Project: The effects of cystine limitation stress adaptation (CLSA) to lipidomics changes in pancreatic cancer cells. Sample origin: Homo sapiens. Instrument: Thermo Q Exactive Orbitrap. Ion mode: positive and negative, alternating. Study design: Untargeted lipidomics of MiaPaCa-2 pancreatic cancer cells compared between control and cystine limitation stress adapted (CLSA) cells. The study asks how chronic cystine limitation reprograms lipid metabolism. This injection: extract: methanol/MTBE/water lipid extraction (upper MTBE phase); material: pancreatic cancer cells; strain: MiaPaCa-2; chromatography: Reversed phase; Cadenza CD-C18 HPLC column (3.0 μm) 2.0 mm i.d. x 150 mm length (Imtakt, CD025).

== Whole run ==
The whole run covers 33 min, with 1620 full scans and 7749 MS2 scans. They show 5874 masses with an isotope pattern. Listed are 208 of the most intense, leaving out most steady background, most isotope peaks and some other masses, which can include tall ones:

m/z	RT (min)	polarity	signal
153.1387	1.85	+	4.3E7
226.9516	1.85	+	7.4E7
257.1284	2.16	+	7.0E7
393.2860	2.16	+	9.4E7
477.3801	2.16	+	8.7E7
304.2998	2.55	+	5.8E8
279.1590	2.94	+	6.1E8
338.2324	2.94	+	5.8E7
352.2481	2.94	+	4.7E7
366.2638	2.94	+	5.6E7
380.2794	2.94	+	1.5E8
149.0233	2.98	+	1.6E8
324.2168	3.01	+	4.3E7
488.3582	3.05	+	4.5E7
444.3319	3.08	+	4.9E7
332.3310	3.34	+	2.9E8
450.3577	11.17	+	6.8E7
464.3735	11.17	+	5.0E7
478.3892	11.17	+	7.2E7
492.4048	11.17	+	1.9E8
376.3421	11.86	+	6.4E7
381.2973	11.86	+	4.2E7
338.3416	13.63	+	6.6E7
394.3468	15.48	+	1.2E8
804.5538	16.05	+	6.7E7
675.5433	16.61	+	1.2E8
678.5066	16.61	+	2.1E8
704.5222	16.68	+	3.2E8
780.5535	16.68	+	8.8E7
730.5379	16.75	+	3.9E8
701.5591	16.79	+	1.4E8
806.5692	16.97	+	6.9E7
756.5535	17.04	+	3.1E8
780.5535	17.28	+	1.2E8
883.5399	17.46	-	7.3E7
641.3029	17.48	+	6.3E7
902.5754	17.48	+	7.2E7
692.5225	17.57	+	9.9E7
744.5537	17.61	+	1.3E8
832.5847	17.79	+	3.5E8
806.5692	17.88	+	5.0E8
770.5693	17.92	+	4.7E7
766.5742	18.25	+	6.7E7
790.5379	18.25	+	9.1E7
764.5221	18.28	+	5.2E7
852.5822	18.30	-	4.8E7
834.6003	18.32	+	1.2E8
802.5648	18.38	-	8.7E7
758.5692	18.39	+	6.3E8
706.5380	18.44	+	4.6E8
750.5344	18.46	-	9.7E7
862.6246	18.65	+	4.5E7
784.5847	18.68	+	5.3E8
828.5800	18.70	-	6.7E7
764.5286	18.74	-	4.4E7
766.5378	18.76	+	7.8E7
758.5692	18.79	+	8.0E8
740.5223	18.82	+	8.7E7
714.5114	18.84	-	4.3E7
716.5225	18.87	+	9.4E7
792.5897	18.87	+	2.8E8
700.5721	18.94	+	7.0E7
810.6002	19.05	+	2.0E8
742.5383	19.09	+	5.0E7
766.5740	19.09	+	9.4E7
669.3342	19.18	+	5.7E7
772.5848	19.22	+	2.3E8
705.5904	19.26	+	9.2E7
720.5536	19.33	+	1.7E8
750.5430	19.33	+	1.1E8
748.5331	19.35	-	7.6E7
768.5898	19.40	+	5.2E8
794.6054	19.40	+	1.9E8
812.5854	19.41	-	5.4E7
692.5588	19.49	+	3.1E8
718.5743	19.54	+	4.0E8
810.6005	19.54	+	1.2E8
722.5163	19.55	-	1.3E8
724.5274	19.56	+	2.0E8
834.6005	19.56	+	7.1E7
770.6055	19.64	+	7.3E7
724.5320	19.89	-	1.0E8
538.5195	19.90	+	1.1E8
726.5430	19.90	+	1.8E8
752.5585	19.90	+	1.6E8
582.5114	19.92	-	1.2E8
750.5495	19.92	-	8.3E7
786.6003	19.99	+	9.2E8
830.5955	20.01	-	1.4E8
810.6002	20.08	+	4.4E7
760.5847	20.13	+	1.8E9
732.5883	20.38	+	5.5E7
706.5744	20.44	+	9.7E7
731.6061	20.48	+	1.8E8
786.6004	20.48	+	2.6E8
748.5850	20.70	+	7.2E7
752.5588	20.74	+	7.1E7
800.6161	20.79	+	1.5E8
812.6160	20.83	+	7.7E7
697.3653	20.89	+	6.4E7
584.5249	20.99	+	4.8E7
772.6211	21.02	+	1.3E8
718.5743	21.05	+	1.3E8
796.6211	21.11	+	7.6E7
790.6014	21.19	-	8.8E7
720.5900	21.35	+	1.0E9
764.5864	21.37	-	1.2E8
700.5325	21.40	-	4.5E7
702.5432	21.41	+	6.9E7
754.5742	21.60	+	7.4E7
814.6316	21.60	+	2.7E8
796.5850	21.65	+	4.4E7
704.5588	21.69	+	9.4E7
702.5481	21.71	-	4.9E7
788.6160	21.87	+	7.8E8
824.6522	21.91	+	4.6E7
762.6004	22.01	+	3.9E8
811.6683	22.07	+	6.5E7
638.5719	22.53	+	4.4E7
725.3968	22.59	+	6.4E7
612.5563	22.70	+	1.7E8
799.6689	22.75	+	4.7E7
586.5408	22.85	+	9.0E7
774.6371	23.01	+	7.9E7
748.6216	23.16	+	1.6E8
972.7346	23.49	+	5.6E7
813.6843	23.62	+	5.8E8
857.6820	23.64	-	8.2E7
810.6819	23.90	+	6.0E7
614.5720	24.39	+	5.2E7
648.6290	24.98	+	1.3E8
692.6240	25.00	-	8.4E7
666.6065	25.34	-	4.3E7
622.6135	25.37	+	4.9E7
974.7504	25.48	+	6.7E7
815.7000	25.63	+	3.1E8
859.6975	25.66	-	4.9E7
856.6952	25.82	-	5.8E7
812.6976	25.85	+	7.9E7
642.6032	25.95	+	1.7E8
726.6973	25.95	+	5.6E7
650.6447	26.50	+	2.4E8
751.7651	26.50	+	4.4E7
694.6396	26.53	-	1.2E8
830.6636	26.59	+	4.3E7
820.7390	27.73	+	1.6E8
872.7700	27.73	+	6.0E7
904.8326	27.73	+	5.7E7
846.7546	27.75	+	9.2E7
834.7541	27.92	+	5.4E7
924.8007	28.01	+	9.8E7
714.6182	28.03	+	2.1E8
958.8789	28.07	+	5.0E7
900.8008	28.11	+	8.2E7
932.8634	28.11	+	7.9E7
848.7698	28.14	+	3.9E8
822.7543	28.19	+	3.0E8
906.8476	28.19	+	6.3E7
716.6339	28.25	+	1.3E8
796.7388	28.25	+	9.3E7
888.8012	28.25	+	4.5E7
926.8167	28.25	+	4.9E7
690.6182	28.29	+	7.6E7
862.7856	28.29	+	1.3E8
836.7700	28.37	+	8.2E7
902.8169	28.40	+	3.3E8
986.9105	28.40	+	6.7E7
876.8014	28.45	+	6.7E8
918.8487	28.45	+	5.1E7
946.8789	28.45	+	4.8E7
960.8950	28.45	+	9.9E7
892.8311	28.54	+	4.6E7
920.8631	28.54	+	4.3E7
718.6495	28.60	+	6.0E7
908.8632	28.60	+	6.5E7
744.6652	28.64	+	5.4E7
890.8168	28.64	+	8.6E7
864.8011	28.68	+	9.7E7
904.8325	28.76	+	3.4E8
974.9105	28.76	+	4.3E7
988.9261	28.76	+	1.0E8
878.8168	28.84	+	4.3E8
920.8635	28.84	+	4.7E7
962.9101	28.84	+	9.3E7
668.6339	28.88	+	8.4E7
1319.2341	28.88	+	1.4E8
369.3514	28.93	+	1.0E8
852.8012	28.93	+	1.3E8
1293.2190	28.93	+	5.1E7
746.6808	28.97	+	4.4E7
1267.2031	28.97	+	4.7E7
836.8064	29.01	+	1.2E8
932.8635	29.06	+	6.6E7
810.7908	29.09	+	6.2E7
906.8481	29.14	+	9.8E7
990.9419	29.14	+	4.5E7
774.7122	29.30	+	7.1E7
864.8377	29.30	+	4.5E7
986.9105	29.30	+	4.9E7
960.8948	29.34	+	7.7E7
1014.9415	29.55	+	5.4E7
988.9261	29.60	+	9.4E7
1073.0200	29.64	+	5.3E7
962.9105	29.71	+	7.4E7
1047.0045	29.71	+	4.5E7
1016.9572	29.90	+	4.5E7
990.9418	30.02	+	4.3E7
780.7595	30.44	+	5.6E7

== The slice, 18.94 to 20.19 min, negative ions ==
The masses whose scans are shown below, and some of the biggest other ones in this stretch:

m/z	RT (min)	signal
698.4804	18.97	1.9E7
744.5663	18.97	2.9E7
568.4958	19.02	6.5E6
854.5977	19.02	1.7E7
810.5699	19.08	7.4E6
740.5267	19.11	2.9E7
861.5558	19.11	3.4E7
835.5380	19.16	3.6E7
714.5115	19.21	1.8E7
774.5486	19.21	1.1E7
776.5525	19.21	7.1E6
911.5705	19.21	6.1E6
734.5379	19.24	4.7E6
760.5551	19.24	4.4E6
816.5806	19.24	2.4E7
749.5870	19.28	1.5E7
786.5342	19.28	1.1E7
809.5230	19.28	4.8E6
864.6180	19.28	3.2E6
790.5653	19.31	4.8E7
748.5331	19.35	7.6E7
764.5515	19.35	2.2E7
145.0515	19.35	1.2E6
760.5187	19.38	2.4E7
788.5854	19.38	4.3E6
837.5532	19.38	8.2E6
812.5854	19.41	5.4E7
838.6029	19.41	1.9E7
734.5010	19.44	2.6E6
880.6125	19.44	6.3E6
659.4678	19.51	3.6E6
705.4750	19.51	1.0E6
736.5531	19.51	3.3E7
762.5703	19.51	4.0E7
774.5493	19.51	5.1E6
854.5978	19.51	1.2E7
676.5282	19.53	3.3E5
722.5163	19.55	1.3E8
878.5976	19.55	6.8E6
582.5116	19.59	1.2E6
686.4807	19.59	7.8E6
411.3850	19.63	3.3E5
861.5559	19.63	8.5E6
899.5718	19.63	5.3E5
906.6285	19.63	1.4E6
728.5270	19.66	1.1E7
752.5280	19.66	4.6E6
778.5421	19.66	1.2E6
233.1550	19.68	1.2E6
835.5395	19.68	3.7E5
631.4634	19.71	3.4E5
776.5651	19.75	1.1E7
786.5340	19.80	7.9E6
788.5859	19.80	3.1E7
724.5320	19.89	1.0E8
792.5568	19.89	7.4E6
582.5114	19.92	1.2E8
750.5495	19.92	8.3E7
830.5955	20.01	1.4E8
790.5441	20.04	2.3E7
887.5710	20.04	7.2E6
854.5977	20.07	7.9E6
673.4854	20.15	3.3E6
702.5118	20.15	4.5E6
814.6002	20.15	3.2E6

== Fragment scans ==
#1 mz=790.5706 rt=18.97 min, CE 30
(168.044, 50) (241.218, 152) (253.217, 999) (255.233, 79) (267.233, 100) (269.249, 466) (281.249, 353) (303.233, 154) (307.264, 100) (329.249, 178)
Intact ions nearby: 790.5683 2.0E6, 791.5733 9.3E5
Composition C42H80NO12-; not identified further. This ion alone may not settle the call. Estimated probability 0.90.
Assigned peaks: 241.218 C15H29O2-; 253.217 C16H29O2-; 255.233 C16H31O2-; 267.233 C17H31O2-; 269.249 C17H33O2-; 281.249 C18H33O2-; 303.233 C20H31O2-; 307.264 C20H35O2-; 329.249 C22H33O2-

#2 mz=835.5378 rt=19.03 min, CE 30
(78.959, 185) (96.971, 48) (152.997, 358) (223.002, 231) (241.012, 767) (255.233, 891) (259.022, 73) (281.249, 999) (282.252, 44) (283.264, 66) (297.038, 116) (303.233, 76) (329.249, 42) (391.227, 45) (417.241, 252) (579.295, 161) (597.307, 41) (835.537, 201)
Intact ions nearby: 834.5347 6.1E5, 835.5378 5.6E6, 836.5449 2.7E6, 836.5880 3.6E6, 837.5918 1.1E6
[M-H]- of PI 16:0_18:1, C43H81O13P (rule-based lipid annotation). Chain lengths come from the fragments; sn-positions and double-bond positions are open.
Assigned peaks: 78.959 O3P-; 96.971 H2O4P-; 152.997 C3H6O5P-; 223.002 C6H8O7P-; 241.012 C6H10O8P-; 255.233 C16H31O2-; 259.022 C6H12O9P-; 281.249 C18H33O2-; 283.264 C18H35O2-; 297.038 C9H14O9P-; 303.233 C20H31O2-; 329.249 C22H33O2-; 417.241 C21H38O6P-; 579.295 C27H48O11P-; 597.307 C27H50O12P-; 835.537 C43H80O13P- precursor

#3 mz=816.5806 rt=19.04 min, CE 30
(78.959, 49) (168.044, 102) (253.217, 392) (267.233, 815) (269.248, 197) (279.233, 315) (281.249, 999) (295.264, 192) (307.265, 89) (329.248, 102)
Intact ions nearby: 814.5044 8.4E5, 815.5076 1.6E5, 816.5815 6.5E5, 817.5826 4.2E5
Tentative composition C44H83NO10P-.
Assigned peaks: 78.959 O3P-; 168.044 C4H11NO4P-; 253.217 C16H29O2-; 267.233 C17H31O2-; 269.248 C17H33O2-; 279.233 C18H31O2-; 281.249 C18H33O2-; 295.264 C19H35O2-; 307.265 C20H35O2-; 329.248 C22H33O2-

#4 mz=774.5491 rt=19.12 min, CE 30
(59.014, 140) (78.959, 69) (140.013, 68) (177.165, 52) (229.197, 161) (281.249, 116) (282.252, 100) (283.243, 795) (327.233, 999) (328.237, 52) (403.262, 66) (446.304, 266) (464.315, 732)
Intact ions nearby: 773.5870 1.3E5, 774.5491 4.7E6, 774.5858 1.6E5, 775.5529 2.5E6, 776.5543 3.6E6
Likely formula C45H78NO7P ([M-H]-, ion C45H77NO7P-). Estimated probability 0.96. Likely class: Glycerophospholipids.
Assigned peaks: 59.014 C2H3O2-; 78.959 O3P-; 140.013 C2H7NO4P-; 177.165 C13H21-; 229.197 C17H25-; 281.249 C18H33O2-; 283.243 C21H31-; 327.233 C22H31O2-; 403.262 C21H40O5P-; 446.304 C23H45NO5P-; 464.315 C23H47NO6P-

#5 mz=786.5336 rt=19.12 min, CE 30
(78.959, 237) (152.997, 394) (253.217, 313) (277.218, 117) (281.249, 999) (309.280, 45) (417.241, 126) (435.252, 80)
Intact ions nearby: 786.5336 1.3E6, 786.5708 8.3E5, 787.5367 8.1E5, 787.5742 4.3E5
Composition C42H77NO10P-; not identified further. Estimated probability 1.00. Likely class: Glycerophospholipids.
Assigned peaks: 78.959 O3P-; 152.997 C3H6O5P-; 253.217 C16H29O2-; 277.218 C18H29O2-; 281.249 C18H33O2-; 309.280 C20H37O2-; 417.241 C21H38O6P-; 435.252 C21H40O7P-

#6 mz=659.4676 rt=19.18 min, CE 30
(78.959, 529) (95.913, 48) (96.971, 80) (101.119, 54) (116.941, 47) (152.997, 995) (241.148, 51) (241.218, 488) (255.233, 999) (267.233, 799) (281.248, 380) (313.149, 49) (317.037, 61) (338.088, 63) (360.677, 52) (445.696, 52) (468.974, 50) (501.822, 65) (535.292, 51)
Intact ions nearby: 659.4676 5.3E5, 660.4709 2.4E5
Fragments are those of a phosphatidic acid. Mass fits PA 33:1, C36H69O8P, as [M-H]-. Only the total of carbons and double bonds is known.
Assigned peaks: 78.959 O3P-; 96.971 H2O4P-; 152.997 C3H6O5P-; 241.218 C15H29O2-; 255.233 C16H31O2-; 267.233 C17H31O2-; 281.248 C18H33O2-

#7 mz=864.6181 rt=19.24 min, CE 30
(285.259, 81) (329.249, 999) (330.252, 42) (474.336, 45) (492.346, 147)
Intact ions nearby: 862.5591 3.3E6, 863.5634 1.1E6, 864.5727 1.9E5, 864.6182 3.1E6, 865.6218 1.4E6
Likely formula C48H86NO7P ([M+HCOO]-, ion C49H87NO9P-). Estimated probability 0.92. Likely class: Glycerophospholipids.
Assigned peaks: 285.259 C21H33-; 329.249 C22H33O2-; 474.336 C25H49NO5P-; 492.346 C25H51NO6P-

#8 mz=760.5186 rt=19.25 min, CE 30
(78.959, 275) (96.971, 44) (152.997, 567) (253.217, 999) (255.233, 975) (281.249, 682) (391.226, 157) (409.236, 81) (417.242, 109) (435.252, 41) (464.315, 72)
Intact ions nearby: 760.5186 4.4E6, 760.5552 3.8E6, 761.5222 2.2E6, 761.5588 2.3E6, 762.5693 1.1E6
Composition C40H75NO10P-; not identified further. Estimated probability 0.96. Likely class: Glycerophospholipids.
Assigned peaks: 78.959 O3P-; 96.971 H2O4P-; 152.997 C3H6O5P-; 253.217 C16H29O2-; 255.233 C16H31O2-; 281.249 C18H33O2-; 391.226 C19H36O6P-; 409.236 C19H38O7P-; 417.242 C21H38O6P-; 435.252 C21H40O7P-; 464.315 C23H47NO6P-

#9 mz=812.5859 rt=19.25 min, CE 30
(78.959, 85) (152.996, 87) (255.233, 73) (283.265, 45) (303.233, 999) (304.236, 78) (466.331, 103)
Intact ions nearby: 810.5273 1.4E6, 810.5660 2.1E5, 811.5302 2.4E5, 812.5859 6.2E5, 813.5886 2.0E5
Tentatively the lipid PC O-36:4 (C44H82NO7P, [M+HCOO]-). Estimated probability 0.60.
Assigned peaks: 78.959 O3P-; 152.996 C3H6O5P-; 255.233 C16H31O2-; 283.265 C18H35O2-; 303.233 C20H31O2-; 466.331 C23H49NO6P-

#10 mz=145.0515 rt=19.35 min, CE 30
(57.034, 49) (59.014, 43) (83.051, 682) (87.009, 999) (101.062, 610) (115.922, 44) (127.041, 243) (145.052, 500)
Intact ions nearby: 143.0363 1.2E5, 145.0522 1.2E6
Tentative composition C6H9O4-. Estimated probability 0.90.
Assigned peaks: 57.034 C3H5O- (C3H4O3 lost); 59.014 C2H3O2- (C4H6O2 lost); 83.051 C5H7O- (CH2O3 lost); 87.009 C3H3O3- (C3H6O lost); 101.062 C5H9O2- (CO2 lost); 127.041 C6H7O3- (H2O lost); 145.052 C6H9O4- precursor

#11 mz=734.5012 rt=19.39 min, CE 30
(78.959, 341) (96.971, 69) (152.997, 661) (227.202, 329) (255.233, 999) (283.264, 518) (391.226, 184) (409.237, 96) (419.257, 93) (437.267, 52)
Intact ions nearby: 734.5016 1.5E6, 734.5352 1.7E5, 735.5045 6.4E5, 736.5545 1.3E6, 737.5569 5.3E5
Composition C38H73NO10P-; not identified further. Estimated probability 1.00. Likely class: Glycerophospholipids.
Assigned peaks: 78.959 O3P-; 96.971 H2O4P-; 152.997 C3H6O5P-; 227.202 C14H27O2-; 255.233 C16H31O2-; 283.264 C18H35O2-; 391.226 C19H36O6P-; 409.237 C19H38O7P-; 419.257 C21H40O6P-; 437.267 C21H42O7P-

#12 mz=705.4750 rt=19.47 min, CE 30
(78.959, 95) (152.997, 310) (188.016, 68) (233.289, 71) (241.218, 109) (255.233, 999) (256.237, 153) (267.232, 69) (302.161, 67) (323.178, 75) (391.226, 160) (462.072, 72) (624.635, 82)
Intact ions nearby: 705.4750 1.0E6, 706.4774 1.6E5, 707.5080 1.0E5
This mass peaks at the same time as that of scan 6, and the two masses fit one molecule, C36H69O8P, as [M-H]- there and [M+HCOO]- here. From this scan alone: Formula candidates: C36H71N2O7P2-, score 0.23.

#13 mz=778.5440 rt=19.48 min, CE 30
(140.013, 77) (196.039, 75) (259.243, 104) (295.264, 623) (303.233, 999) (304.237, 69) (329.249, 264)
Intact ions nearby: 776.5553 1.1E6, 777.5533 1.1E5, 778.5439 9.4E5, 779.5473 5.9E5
Likely formula C44H78NO8P ([M-H]-, ion C44H77NO8P-). Estimated probability 0.96. Likely class: Glycerophospholipids.
Assigned peaks: 140.013 C2H7NO4P-; 196.039 C5H11NO5P-; 259.243 C19H31-; 295.264 C19H35O2-; 303.233 C20H31O2-; 329.249 C22H33O2-

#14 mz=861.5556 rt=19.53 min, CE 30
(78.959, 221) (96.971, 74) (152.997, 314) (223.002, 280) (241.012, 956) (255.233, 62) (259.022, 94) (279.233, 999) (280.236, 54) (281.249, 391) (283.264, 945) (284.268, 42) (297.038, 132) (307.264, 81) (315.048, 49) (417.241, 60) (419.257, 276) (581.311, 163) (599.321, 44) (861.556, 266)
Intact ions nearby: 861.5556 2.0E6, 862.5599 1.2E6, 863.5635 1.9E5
Likely formula C45H83O13P ([M-H]-, ion C45H82O13P-). Estimated probability 1.00. Likely class: Glycerophospholipids.
Assigned peaks: 78.959 O3P-; 96.971 H2O4P-; 152.997 C3H6O5P-; 223.002 C6H8O7P-; 241.012 C6H10O8P-; 255.233 C16H31O2-; 259.022 C6H12O9P-; 279.233 C18H31O2-; 281.249 C18H33O2-; 283.264 C18H35O2-; 297.038 C9H14O9P-; 307.264 C20H35O2-; 315.048 C9H16O10P-; 417.241 C21H38O6P-; 419.257 C21H40O6P-; 581.311 C27H50O11P-; 599.321 C27H52O12P-; 861.556 C45H82O13P- precursor

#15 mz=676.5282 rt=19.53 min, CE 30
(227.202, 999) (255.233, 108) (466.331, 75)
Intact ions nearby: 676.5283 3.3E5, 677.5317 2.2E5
[M-H]- of PE O-32:0, C37H76NO7P. Estimated probability 0.95.
Assigned peaks: 227.202 C14H27O2-; 255.233 C16H31O2-; 466.331 C23H49NO6P-

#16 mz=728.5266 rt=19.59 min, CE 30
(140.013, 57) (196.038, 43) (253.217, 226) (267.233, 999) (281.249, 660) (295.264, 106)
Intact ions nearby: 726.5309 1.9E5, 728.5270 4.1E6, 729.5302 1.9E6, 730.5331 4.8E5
[M-H]- of PE 17:1_18:1, C40H76NO8P (rule-based lipid annotation).
Assigned peaks: 140.013 C2H7NO4P-; 196.038 C5H11NO5P-; 253.217 C16H29O2-; 267.233 C17H31O2-; 281.249 C18H33O2-; 295.264 C19H35O2-

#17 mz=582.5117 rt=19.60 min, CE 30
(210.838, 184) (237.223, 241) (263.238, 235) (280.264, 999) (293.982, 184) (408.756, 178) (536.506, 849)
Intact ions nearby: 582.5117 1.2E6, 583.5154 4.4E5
Composition C35H68NO5-; not identified further. Estimated probability 1.00. Likely class: Sphingolipids.
Assigned peaks: 237.223 C16H29O-; 263.238 C18H31O-; 280.264 C18H34NO-; 536.506 C34H66NO3- (CH2O2 lost)

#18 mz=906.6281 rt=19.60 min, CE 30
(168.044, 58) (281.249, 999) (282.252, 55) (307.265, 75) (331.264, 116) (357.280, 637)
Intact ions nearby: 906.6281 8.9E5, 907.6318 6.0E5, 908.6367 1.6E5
Likely formula C50H88NO8P ([M+HCOO]-, ion C51H89NO10P-). Estimated probability 0.93. Likely class: Glycerophospholipids.
Assigned peaks: 168.044 C4H11NO4P-; 281.249 C18H33O2-; 307.265 C20H35O2-; 331.264 C22H35O2-; 357.280 C24H37O2-

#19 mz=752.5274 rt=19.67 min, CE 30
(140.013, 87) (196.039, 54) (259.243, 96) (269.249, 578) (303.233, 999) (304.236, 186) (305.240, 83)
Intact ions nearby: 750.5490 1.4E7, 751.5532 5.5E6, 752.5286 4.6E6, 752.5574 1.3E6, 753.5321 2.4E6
phosphatidylethanolamine; PE 17:0_20:4; C42H76NO8P; [M-H]-.
Assigned peaks: 140.013 C2H7NO4P-; 196.039 C5H11NO5P-; 259.243 C19H31-; 269.249 C17H33O2-; 303.233 C20H31O2-

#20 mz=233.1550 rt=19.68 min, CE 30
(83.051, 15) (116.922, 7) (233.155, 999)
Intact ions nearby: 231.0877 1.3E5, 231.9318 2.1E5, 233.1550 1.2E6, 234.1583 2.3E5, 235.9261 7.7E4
Composition C15H21O2-; not identified further. This scan alone may not settle the call. Estimated probability 0.96.
Assigned peaks: 83.051 C5H7O-; 233.155 C15H21O2- precursor

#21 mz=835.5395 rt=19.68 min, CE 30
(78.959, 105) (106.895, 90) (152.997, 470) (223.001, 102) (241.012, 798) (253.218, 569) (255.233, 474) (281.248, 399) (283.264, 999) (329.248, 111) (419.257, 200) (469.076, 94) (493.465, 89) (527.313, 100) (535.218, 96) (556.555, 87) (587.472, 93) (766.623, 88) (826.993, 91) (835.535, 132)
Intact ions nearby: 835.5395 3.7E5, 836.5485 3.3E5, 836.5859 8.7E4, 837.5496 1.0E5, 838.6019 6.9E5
Likely formula C43H81O13P ([M-H]-, ion C43H80O13P-). Estimated probability 0.96.
Assigned peaks: 78.959 O3P-; 152.997 C3H6O5P-; 223.001 C6H8O7P-; 241.012 C6H10O8P-; 253.218 C16H29O2-; 255.233 C16H31O2-; 281.248 C18H33O2-; 283.264 C18H35O2-; 329.248 C22H33O2-; 419.257 C21H40O6P-; 527.313 C28H48O7P-; 835.535 C43H80O13P- precursor

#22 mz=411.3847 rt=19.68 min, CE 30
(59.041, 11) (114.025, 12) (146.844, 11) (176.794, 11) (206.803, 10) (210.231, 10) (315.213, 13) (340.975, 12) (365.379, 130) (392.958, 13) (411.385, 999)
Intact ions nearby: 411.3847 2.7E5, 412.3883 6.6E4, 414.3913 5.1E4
Composition C26H51O3-; not identified further. Estimated probability 0.96.
Assigned peaks: 365.379 C25H49O- (CH2O2 lost); 411.385 C26H51O3- precursor

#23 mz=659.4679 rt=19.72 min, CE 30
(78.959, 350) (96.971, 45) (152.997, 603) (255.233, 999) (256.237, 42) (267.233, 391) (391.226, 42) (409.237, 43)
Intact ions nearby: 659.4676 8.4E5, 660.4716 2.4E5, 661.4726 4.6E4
Fragments are those of a phosphatidic acid. Mass fits PA 16:0_17:1, C36H69O8P, as [M-H]-. Double-bond positions are not determined.
Assigned peaks: 78.959 O3P-; 152.997 C3H6O5P-; 255.233 C16H31O2-; 267.233 C17H31O2-; 391.226 C19H36O6P-; 409.237 C19H38O7P-

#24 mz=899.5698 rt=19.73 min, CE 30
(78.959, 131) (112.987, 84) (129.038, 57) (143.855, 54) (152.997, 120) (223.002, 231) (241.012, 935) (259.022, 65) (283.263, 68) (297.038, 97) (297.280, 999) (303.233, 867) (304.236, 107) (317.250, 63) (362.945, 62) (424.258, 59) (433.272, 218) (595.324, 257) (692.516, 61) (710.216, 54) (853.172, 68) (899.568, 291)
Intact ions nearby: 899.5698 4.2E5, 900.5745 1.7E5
Fragments are those of a phosphatidylinositol. Mass fits PI 19:0_20:4, C48H85O13P, as [M-H]-. Double-bond positions are not determined.
Assigned peaks: 78.959 O3P-; 152.997 C3H6O5P-; 223.002 C6H8O7P-; 241.012 C6H10O8P-; 259.022 C6H12O9P-; 297.038 C9H14O9P-; 297.280 C19H37O2-; 303.233 C20H31O2-; 317.250 C21H33O2-; 433.272 C22H42O6P-; 595.324 C28H52O11P-; 899.568 C48H84O13P- precursor

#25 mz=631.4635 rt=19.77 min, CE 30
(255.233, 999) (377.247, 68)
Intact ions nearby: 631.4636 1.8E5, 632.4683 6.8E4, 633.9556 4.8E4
Formula candidates: C35H69O5P2-, score 0.39.

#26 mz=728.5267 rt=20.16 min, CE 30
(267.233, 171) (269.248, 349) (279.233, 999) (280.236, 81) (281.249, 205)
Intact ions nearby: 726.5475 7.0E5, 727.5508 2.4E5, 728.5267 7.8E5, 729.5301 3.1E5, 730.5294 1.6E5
phosphatidylethanolamine; PE 35:2; C40H76NO8P; [M-H]-.
Assigned peaks: 267.233 C17H31O2-; 269.248 C17H33O2-; 279.233 C18H31O2-; 281.249 C18H33O2-

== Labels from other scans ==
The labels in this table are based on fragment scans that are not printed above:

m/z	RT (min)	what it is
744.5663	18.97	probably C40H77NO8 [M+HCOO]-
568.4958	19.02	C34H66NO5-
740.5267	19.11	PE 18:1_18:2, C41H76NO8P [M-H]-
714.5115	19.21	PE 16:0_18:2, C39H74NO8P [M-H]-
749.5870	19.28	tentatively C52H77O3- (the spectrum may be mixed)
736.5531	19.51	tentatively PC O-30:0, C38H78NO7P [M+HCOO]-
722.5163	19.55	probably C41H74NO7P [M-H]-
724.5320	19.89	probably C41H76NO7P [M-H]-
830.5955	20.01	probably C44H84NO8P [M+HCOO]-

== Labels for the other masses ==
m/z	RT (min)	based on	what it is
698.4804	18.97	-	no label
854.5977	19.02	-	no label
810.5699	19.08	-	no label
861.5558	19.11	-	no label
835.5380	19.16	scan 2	PI 16:0_18:1, C43H81O13P [M-H]-
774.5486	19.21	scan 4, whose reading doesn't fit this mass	no label
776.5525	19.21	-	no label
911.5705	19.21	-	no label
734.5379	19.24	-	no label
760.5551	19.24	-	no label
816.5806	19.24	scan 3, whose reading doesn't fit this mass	no label
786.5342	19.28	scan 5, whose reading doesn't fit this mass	no label
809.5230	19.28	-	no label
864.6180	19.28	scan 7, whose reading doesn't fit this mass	no label
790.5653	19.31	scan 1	probably C42H80NO12-
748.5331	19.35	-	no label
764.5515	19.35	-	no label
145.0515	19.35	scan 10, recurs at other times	tentatively C6H9O4- (perhaps background, or a peak's tail)
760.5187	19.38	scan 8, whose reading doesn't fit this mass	no label
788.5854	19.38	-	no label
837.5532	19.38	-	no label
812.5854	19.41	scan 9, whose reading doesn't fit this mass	no label
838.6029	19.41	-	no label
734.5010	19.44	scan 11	C38H73NO10P-
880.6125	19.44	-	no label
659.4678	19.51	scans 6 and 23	PA 33:1, C36H69O8P [M-H]-
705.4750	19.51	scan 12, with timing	probably [M+HCOO]- of the molecule that gives 659.4678 (PA 33:1)
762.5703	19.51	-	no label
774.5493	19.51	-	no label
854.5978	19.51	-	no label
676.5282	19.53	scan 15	PE O-32:0, C37H76NO7P [M-H]-
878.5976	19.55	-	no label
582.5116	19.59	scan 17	C35H68NO5-
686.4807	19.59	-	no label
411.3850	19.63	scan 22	C26H51O3-
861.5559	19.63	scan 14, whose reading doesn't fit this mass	no label
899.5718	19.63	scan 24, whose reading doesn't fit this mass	no label
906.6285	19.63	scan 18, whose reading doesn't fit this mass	no label
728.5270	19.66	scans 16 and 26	PE 17:1_18:1, C40H76NO8P [M-H]-
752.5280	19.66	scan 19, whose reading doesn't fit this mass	no label
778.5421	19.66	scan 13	probably C44H78NO8P [M-H]-
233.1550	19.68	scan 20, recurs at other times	probably C15H21O2- (perhaps background, or a peak's tail)
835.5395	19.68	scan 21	probably C43H81O13P [M-H]-
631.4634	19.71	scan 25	no label
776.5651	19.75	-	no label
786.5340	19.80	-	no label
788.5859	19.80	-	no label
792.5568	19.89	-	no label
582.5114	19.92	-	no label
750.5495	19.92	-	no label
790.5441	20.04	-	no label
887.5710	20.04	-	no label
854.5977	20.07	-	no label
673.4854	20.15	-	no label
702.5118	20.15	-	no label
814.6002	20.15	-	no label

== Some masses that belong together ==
- At 19.51 min, 2 masses probably come from one molecule, PA 33:1 (C36H69O8P): 659.4678 [M-H]- and 705.4750 [M+HCOO]-.